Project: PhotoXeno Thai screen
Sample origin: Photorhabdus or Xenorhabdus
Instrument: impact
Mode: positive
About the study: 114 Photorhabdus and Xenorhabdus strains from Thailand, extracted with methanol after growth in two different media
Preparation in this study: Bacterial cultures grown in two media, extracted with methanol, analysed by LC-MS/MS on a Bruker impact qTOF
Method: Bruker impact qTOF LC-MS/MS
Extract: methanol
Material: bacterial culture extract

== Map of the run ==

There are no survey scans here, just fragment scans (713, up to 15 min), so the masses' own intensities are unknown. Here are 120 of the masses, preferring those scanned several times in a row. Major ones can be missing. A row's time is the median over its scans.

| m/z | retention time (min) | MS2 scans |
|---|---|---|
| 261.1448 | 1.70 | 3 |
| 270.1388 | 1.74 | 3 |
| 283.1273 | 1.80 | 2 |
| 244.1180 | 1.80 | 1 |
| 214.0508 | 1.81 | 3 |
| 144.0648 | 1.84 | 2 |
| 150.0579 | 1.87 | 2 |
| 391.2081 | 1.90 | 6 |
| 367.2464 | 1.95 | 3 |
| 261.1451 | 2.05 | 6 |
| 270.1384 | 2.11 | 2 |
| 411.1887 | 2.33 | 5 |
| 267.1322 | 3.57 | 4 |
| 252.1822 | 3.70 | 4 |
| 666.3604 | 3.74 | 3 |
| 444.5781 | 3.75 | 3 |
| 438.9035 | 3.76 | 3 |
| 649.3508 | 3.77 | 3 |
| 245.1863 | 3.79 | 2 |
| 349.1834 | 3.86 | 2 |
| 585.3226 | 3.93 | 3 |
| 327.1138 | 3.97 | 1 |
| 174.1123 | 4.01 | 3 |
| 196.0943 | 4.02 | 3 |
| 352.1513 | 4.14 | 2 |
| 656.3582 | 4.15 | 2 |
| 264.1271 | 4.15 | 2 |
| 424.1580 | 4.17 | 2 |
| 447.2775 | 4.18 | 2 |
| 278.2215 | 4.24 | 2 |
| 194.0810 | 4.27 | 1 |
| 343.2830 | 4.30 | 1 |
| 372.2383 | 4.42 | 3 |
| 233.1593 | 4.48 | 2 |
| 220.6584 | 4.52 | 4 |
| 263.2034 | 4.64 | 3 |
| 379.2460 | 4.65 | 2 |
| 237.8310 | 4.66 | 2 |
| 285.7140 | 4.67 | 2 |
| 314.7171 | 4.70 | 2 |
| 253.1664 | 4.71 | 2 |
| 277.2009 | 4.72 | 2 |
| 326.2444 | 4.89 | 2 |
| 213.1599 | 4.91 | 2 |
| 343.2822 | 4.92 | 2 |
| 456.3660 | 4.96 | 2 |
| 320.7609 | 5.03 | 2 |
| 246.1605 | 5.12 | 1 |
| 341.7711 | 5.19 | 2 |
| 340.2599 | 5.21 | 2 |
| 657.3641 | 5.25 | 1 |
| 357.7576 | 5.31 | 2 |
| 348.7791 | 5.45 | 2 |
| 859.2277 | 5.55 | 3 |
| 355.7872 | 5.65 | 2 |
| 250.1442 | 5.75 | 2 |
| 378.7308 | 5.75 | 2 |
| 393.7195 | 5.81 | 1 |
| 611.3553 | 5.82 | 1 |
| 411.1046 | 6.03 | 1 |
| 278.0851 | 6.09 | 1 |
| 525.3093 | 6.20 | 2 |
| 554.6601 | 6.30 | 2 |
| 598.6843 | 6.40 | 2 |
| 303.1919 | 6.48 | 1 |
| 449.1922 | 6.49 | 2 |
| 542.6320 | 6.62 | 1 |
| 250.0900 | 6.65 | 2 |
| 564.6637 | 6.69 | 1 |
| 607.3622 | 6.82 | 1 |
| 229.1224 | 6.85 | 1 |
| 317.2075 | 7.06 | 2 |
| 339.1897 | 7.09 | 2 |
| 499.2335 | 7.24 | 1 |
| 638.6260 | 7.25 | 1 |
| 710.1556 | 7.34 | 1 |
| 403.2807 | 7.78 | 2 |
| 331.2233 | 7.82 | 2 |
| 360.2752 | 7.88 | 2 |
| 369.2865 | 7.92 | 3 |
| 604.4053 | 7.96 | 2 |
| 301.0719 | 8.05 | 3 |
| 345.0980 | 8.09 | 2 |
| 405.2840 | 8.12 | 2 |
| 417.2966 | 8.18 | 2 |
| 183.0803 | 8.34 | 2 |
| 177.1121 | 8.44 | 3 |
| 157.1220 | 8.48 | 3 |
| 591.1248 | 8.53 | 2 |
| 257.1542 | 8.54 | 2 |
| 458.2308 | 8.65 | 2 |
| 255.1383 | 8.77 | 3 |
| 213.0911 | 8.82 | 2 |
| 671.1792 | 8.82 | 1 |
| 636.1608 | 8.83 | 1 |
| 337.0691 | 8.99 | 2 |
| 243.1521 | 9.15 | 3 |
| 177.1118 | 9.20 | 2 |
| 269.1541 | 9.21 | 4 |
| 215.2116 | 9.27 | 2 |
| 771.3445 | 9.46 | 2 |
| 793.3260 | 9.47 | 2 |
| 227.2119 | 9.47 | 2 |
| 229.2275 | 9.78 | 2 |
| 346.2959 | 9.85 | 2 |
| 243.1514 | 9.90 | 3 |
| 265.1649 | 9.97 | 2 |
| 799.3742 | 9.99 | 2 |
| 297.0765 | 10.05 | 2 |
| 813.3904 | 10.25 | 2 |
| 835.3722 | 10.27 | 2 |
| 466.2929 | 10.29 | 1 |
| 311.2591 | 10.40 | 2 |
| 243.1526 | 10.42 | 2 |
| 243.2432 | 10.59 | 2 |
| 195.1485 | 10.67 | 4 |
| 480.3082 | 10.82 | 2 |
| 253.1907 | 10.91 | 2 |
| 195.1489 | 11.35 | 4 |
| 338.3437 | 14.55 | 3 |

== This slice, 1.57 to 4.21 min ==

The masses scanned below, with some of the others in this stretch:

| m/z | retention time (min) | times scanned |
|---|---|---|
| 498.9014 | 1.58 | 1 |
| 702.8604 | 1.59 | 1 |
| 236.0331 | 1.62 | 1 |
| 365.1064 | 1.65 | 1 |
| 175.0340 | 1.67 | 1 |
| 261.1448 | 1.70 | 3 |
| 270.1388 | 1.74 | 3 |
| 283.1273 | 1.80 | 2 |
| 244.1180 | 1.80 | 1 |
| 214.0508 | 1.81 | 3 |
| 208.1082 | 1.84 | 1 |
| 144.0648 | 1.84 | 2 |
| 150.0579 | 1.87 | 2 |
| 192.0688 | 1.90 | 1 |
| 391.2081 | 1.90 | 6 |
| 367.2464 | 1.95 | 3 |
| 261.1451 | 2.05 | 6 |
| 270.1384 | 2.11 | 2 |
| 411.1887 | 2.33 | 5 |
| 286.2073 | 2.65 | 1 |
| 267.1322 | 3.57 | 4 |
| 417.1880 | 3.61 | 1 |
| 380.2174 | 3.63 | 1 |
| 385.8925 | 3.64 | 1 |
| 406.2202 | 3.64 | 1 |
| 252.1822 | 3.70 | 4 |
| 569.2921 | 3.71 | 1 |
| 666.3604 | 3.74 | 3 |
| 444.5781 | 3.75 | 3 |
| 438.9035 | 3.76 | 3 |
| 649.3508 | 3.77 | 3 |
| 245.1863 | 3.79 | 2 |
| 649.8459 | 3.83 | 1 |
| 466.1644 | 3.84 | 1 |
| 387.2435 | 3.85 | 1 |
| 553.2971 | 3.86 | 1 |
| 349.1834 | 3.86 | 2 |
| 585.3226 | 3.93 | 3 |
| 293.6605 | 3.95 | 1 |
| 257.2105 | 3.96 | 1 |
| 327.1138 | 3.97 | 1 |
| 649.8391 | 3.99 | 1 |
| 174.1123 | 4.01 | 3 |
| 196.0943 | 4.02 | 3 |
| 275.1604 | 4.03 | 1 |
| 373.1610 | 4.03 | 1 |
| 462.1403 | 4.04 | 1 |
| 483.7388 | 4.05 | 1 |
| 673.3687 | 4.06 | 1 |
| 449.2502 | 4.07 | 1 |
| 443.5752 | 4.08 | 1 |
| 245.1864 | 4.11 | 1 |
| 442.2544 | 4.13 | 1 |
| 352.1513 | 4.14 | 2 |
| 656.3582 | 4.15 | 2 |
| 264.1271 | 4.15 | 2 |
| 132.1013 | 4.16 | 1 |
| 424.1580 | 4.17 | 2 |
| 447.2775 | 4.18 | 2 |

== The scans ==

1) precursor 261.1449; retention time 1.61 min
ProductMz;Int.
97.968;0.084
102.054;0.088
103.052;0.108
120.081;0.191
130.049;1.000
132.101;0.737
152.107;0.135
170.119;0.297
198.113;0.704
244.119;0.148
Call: [M+H]+ of C11H20N2O5; a weak lead is gamma-Glutamylleucine, CC(C)CC(NC(=O)CCC(N)C(=O)O)C(=O)O or something close to it. Estimated probability 0.53. Class: Carboxylic acids and derivatives.
Fragment ions:
102.054 = C4H8NO2+
103.052 = C8H7+
120.081 = C8H10N+
130.049 = C5H8NO3+
132.101 = C6H14NO2+
152.107 = C9H14NO+
198.113 = C10H16NO3+ loss of CH5NO2
244.119 = C11H18NO5+ loss of NH3

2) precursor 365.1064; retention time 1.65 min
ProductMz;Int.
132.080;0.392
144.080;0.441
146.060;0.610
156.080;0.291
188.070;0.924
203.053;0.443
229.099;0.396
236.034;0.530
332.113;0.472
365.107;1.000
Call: Ion formula probably C12H22NaO11+. A better scan would help confirm this. Much of the strong signal is not assigned to this ion.

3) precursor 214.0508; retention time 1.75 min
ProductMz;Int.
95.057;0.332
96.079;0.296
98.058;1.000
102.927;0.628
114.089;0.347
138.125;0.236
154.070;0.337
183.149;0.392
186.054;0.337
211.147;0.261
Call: Formula: undetermined. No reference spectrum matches.

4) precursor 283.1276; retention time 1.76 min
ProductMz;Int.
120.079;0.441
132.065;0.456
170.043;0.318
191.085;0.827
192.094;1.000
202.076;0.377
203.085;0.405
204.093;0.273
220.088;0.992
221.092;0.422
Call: Formula: undetermined. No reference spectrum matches.

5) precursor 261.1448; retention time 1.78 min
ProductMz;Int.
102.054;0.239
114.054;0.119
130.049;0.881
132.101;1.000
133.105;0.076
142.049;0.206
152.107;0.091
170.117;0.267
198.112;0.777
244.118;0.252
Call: Neutral losses: NH3 to 244.118, C5H7NO3 to 132.101. By mass alone: 102.054 C4H8NO2+. Formula: undetermined. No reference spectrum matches.

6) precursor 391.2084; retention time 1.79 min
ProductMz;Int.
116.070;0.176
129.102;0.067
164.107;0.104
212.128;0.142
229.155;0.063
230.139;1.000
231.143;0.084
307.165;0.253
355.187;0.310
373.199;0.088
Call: C17H31N2O8+; most likely C17H30N2O8 as [M+H]+. No structure assigned. Estimated probability 0.93. Class: Carboxylic acids and derivatives.
Ranked candidates for C17H30N2O8 [M+H]+:
0.17 CC(C)CC(NCC(=O)C(O)C(O)C(O)CO)C(=O)N1CCCC1C(=O)O (in silico)
0.03 CCC(C)C(NCC(=O)C(O)C(O)C(O)CO)C(=O)N1CCCC1C(=O)O (in silico)
0.80 not listed
Fragment ions:
116.070 = C5H10NO2+
129.102 = C6H13N2O+
164.107 = C10H14NO+
212.128 = C11H18NO3+
229.155 = C11H21N2O3+
230.139 = C11H20NO4+
307.165 = C16H23N2O4+
355.187 = C17H27N2O6+ loss of 2 H2O
373.199 = C17H29N2O7+ loss of H2O

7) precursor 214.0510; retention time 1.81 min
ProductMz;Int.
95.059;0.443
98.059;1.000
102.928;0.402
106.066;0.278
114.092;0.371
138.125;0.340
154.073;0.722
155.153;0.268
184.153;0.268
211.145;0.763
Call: Ion formula probably C7H13NNaO3S+. This ion alone may not settle the call. Much of the strong signal is not assigned to this ion.

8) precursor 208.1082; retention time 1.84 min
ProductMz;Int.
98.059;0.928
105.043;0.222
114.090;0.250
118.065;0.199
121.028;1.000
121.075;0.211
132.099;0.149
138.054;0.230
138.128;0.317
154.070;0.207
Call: Formula: undetermined. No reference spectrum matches.

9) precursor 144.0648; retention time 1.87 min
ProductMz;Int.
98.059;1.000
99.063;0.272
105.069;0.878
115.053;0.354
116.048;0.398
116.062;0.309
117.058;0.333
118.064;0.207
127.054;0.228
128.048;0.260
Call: Ion formula probably C6H10NO3+. Possibly formed in the source. Much of the strong signal is not assigned to this ion.

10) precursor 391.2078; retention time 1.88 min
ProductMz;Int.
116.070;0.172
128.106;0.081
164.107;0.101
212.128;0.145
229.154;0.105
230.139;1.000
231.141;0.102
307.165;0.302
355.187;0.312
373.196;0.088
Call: C17H31N2O8+; most likely C17H30N2O8 as [M+H]+. No structure assigned. Estimated probability 0.93. Class: Carboxylic acids and derivatives.
Ranked candidates for C17H30N2O8 [M+H]+:
0.17 CC(C)CC(NCC(=O)C(O)C(O)C(O)CO)C(=O)N1CCCC1C(=O)O (in silico)
0.03 CCC(C)C(NCC(=O)C(O)C(O)C(O)CO)C(=O)N1CCCC1C(=O)O (in silico)
0.80 not listed
Fragment ions:
116.070 = C5H10NO2+
128.106 = C7H14NO+
164.107 = C10H14NO+
212.128 = C11H18NO3+
229.154 = C11H21N2O3+
230.139 = C11H20NO4+
307.165 = C16H23N2O4+
355.187 = C17H27N2O6+ loss of 2 H2O
373.196 = C17H29N2O7+ loss of H2O

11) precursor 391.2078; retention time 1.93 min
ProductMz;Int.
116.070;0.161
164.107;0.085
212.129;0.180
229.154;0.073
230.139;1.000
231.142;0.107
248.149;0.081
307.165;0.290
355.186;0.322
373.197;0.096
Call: C17H31N2O8+; most likely C17H30N2O8 as [M+H]+. No structure assigned. Estimated probability 0.93.
Ranked candidates for C17H30N2O8 [M+H]+:
0.17 CC(C)CC(NCC(=O)C(O)C(O)C(O)CO)C(=O)N1CCCC1C(=O)O (in silico)
0.03 CCC(C)C(NCC(=O)C(O)C(O)C(O)CO)C(=O)N1CCCC1C(=O)O (in silico)
0.80 not listed
Fragment ions:
116.070 = C5H10NO2+
164.107 = C10H14NO+
212.129 = C11H18NO3+
229.154 = C11H21N2O3+
230.139 = C11H20NO4+
248.149 = C11H22NO5+
307.165 = C16H23N2O4+
355.186 = C17H27N2O6+ loss of 2 H2O
373.197 = C17H29N2O7+ loss of H2O

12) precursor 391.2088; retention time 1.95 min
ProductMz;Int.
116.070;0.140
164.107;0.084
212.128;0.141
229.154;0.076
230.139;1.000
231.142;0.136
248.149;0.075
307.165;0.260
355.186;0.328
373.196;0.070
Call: C17H31N2O8+; most likely C17H30N2O8 as [M+H]+. No structure assigned. Estimated probability 0.93. Class: Carboxylic acids and derivatives.
Ranked candidates for C17H30N2O8 [M+H]+:
0.17 CC(C)CC(NCC(=O)C(O)C(O)C(O)CO)C(=O)N1CCCC1C(=O)O (in silico)
0.03 CCC(C)C(NCC(=O)C(O)C(O)C(O)CO)C(=O)N1CCCC1C(=O)O (in silico)
0.80 not listed
Fragment ions:
116.070 = C5H10NO2+
164.107 = C10H14NO+
212.128 = C11H18NO3+
229.154 = C11H21N2O3+
230.139 = C11H20NO4+
248.149 = C11H22NO5+
307.165 = C16H23N2O4+
355.186 = C17H27N2O6+ loss of 2 H2O
373.196 = C17H29N2O7+ loss of H2O

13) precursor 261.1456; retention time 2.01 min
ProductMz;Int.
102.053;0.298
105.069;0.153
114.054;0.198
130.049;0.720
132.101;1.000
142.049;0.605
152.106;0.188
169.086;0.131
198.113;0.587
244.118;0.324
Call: Neutral losses: NH3 to 244.118. By mass alone: 102.053 C4H8NO2+. Formula: undetermined. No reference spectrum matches.

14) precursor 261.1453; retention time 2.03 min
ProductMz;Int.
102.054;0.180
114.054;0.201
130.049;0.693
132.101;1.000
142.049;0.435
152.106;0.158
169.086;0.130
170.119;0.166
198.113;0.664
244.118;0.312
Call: Neutral losses: NH3 to 244.118. By mass alone: 170.119 C9H16NO2+, 102.054 C4H8NO2+. Formula: undetermined. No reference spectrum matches.

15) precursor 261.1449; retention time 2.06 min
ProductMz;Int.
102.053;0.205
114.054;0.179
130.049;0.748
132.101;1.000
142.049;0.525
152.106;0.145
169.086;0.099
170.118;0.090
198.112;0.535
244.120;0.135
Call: Neutral losses: NH3 to 244.120, C5H7NO3 to 132.101. By mass alone: 102.053 C4H8NO2+. Formula: undetermined. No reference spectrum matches.

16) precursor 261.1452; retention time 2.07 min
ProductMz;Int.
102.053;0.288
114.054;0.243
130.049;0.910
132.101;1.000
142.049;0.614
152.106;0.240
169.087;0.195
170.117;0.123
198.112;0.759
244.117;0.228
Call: Neutral losses: NH3 to 244.117. By mass alone: 102.053 C4H8NO2+. Formula: undetermined. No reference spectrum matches.

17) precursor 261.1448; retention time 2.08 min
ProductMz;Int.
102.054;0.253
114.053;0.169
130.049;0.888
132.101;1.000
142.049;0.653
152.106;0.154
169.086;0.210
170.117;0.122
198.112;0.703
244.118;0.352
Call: Neutral losses: NH3 to 244.118, C5H7NO3 to 132.101. By mass alone: 102.054 C4H8NO2+. Formula: undetermined. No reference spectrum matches.

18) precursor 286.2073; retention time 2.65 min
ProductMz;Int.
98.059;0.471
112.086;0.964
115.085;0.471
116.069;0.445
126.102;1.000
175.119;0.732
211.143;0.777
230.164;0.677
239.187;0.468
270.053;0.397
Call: Formula: undetermined. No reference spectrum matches.

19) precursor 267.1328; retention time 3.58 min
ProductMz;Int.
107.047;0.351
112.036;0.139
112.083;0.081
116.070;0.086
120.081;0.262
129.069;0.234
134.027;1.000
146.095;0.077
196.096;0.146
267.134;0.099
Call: By mass alone: 116.070 C5H10NO2+. Formula: undetermined. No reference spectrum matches.

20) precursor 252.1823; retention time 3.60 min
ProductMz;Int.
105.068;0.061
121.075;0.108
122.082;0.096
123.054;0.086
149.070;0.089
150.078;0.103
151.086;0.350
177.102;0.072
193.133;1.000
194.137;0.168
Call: Formula: undetermined. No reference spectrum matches.

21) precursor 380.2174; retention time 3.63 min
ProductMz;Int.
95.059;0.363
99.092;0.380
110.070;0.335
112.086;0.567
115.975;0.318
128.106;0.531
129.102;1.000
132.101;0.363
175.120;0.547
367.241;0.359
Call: By mass alone: 99.092 C5H11N2+. Formula: undetermined. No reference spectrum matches.

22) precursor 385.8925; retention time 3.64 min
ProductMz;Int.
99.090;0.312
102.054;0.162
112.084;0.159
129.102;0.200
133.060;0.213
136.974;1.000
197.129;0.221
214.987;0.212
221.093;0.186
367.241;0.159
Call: By mass alone: 102.054 C4H8NO2+, 99.090 C5H11N2+. Formula: undetermined. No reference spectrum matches.

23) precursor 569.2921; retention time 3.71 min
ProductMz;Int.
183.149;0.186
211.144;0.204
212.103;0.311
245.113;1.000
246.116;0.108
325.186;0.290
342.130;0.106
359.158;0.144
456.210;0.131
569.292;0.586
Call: C25H41N6O9+; most likely C25H40N6O9 as [M+H]+. No structure assigned. Estimated probability 0.96. Class: Peptidomimetics.
Fragment ions:
183.149 = C10H19N2O+
211.144 = C11H19N2O2+
342.130 = C14H20N3O7+
569.292 = C25H41N6O9+ precursor

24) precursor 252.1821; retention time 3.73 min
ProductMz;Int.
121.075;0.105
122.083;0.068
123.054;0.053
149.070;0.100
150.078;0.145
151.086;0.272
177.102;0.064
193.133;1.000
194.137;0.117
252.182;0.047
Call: Formula: undetermined. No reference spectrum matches.

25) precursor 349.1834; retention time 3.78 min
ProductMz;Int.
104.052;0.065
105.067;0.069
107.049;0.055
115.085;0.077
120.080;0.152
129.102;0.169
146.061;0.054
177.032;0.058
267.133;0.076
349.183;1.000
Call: By mass alone: 115.085 C5H11N2O+. Formula: undetermined. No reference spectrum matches.

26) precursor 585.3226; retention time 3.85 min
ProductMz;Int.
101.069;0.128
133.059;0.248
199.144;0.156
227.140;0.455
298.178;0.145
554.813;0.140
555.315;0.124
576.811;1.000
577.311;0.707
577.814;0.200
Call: Ion formula C26H45N6O9+; adduct and structure open. A better scan would help confirm this. Much of the strong signal is not assigned to this ion.

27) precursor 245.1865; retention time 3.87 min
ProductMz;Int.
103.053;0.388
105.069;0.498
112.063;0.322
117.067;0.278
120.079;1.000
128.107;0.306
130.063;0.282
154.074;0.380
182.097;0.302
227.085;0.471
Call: Formula: undetermined. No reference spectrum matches.

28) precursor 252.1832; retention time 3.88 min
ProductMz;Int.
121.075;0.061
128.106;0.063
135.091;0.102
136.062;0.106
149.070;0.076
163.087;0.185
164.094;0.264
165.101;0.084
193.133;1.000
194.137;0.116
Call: Formula: undetermined. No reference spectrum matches.

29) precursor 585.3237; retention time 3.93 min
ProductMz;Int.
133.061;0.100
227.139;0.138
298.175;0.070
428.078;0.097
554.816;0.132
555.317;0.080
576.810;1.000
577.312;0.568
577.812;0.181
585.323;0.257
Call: Ion formula probably C26H45N6O9+. A better scan would help confirm this. Much of the strong signal is not assigned to this ion.

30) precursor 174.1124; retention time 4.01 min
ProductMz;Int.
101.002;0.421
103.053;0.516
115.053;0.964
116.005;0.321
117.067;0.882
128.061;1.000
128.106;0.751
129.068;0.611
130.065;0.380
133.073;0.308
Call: Ion formula probably C8H16NO3+. Much of the strong signal is not assigned to this ion.

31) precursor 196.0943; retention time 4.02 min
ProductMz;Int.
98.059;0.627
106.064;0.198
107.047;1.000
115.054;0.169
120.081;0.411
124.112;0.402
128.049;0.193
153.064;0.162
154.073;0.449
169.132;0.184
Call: Ion formula probably C8H15NNaO3+. This ion alone may not settle the call. Estimated probability 0.77.
Fragment ions:
120.081 = C8H10N+

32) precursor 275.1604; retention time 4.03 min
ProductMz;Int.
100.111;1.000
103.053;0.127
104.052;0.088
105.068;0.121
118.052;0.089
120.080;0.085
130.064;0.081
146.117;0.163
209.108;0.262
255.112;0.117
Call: Neutral losses: C5H7NO3 to 146.117. By mass alone: 100.111 C6H14N+. Ranked ion formulas (unconfirmed): C12H23N2O5+ 0.24. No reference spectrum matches.

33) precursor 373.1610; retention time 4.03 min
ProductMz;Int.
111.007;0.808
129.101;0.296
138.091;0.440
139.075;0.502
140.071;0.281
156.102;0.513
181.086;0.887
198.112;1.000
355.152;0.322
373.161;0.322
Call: Neutral losses: H2O to 355.152. Formula: undetermined. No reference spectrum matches.

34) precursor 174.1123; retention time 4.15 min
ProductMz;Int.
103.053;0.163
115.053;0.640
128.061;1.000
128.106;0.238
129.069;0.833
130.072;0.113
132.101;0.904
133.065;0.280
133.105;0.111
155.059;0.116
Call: C8H16NO3+; most likely C8H15NO3 as [M+H]+. No structure assigned. Much of the strong signal is not assigned to this ion.

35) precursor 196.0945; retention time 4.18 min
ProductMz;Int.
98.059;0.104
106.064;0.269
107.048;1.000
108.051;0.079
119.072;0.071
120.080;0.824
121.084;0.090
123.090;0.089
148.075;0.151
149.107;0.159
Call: Comes out with scan 34, and together they fit one molecule, C8H15NO3, as [M+H]+ there and [M+Na]+ here. The ion is then C8H15NNaO3+.
Fragment ions:
98.059 = C5H8NO+ loss of C3H7NaO2
107.048 = C7H7O+
120.080 = C8H10N+

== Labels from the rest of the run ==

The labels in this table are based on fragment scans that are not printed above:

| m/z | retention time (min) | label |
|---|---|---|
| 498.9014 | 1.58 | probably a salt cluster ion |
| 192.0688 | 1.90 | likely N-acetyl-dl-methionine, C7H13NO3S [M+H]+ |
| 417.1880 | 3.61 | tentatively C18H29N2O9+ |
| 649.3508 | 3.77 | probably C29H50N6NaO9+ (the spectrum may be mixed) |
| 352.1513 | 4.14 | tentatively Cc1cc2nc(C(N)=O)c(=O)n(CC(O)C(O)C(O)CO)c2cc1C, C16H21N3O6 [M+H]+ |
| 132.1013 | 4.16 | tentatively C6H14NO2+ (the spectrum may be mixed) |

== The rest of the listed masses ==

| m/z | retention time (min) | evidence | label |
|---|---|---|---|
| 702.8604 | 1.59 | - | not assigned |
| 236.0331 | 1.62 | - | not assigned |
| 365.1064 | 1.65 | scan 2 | tentatively C12H22NaO11+ (the spectrum may be mixed) |
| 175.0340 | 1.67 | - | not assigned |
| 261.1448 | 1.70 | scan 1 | tentatively gamma-Glutamylleucine or an isomer, C11H20N2O5 [M+H]+ |
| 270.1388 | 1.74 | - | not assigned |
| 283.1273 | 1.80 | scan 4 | not assigned |
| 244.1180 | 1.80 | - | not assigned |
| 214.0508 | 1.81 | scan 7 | tentatively C7H13NNaO3S+ (the spectrum may be mixed) |
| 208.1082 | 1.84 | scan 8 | not assigned |
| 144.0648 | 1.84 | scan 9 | tentatively C6H10NO3+ (the spectrum may be mixed) |
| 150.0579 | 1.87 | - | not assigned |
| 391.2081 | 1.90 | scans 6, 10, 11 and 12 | probably C17H30N2O8 [M+H]+ |
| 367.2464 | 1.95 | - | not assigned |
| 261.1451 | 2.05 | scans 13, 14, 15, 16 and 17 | not assigned |
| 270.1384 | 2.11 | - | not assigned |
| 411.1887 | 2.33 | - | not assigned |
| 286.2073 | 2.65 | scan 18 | not assigned |
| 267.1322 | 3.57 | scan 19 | not assigned |
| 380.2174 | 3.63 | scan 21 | not assigned |
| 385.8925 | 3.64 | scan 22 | not assigned |
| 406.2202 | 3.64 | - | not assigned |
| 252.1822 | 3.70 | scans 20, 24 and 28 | not assigned |
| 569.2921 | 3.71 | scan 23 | probably C25H40N6O9 [M+H]+ |
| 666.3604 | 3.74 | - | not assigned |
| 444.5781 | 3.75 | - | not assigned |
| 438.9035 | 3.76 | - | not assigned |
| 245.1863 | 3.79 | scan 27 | not assigned |
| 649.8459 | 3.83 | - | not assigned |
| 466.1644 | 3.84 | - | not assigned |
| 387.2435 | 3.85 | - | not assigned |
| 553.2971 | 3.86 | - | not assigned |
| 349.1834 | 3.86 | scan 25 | not assigned |
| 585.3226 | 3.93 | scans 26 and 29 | probably C26H45N6O9+ (the spectrum may be mixed) |
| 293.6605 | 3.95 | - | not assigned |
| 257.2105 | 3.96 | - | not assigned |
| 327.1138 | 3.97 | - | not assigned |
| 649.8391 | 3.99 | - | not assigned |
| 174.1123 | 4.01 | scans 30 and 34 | probably C8H15NO3 [M+H]+ (the spectrum may be mixed) |
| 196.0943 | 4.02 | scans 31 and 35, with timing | probably [M+Na]+ of the molecule that gives 174.1123 (C8H15NO3) |
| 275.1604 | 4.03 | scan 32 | not assigned |
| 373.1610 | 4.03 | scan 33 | not assigned |
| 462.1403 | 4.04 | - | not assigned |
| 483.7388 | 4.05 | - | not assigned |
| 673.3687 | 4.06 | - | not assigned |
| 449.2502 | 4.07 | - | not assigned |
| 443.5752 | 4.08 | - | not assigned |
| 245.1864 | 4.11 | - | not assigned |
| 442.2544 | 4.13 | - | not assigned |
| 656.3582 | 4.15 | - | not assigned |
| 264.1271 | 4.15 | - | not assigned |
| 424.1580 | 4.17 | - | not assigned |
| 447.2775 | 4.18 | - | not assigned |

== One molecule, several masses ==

- At 4.01 min, 2 masses probably come from one molecule, C8H15NO3: 174.1123 [M+H]+ and 196.0943 [M+Na]+.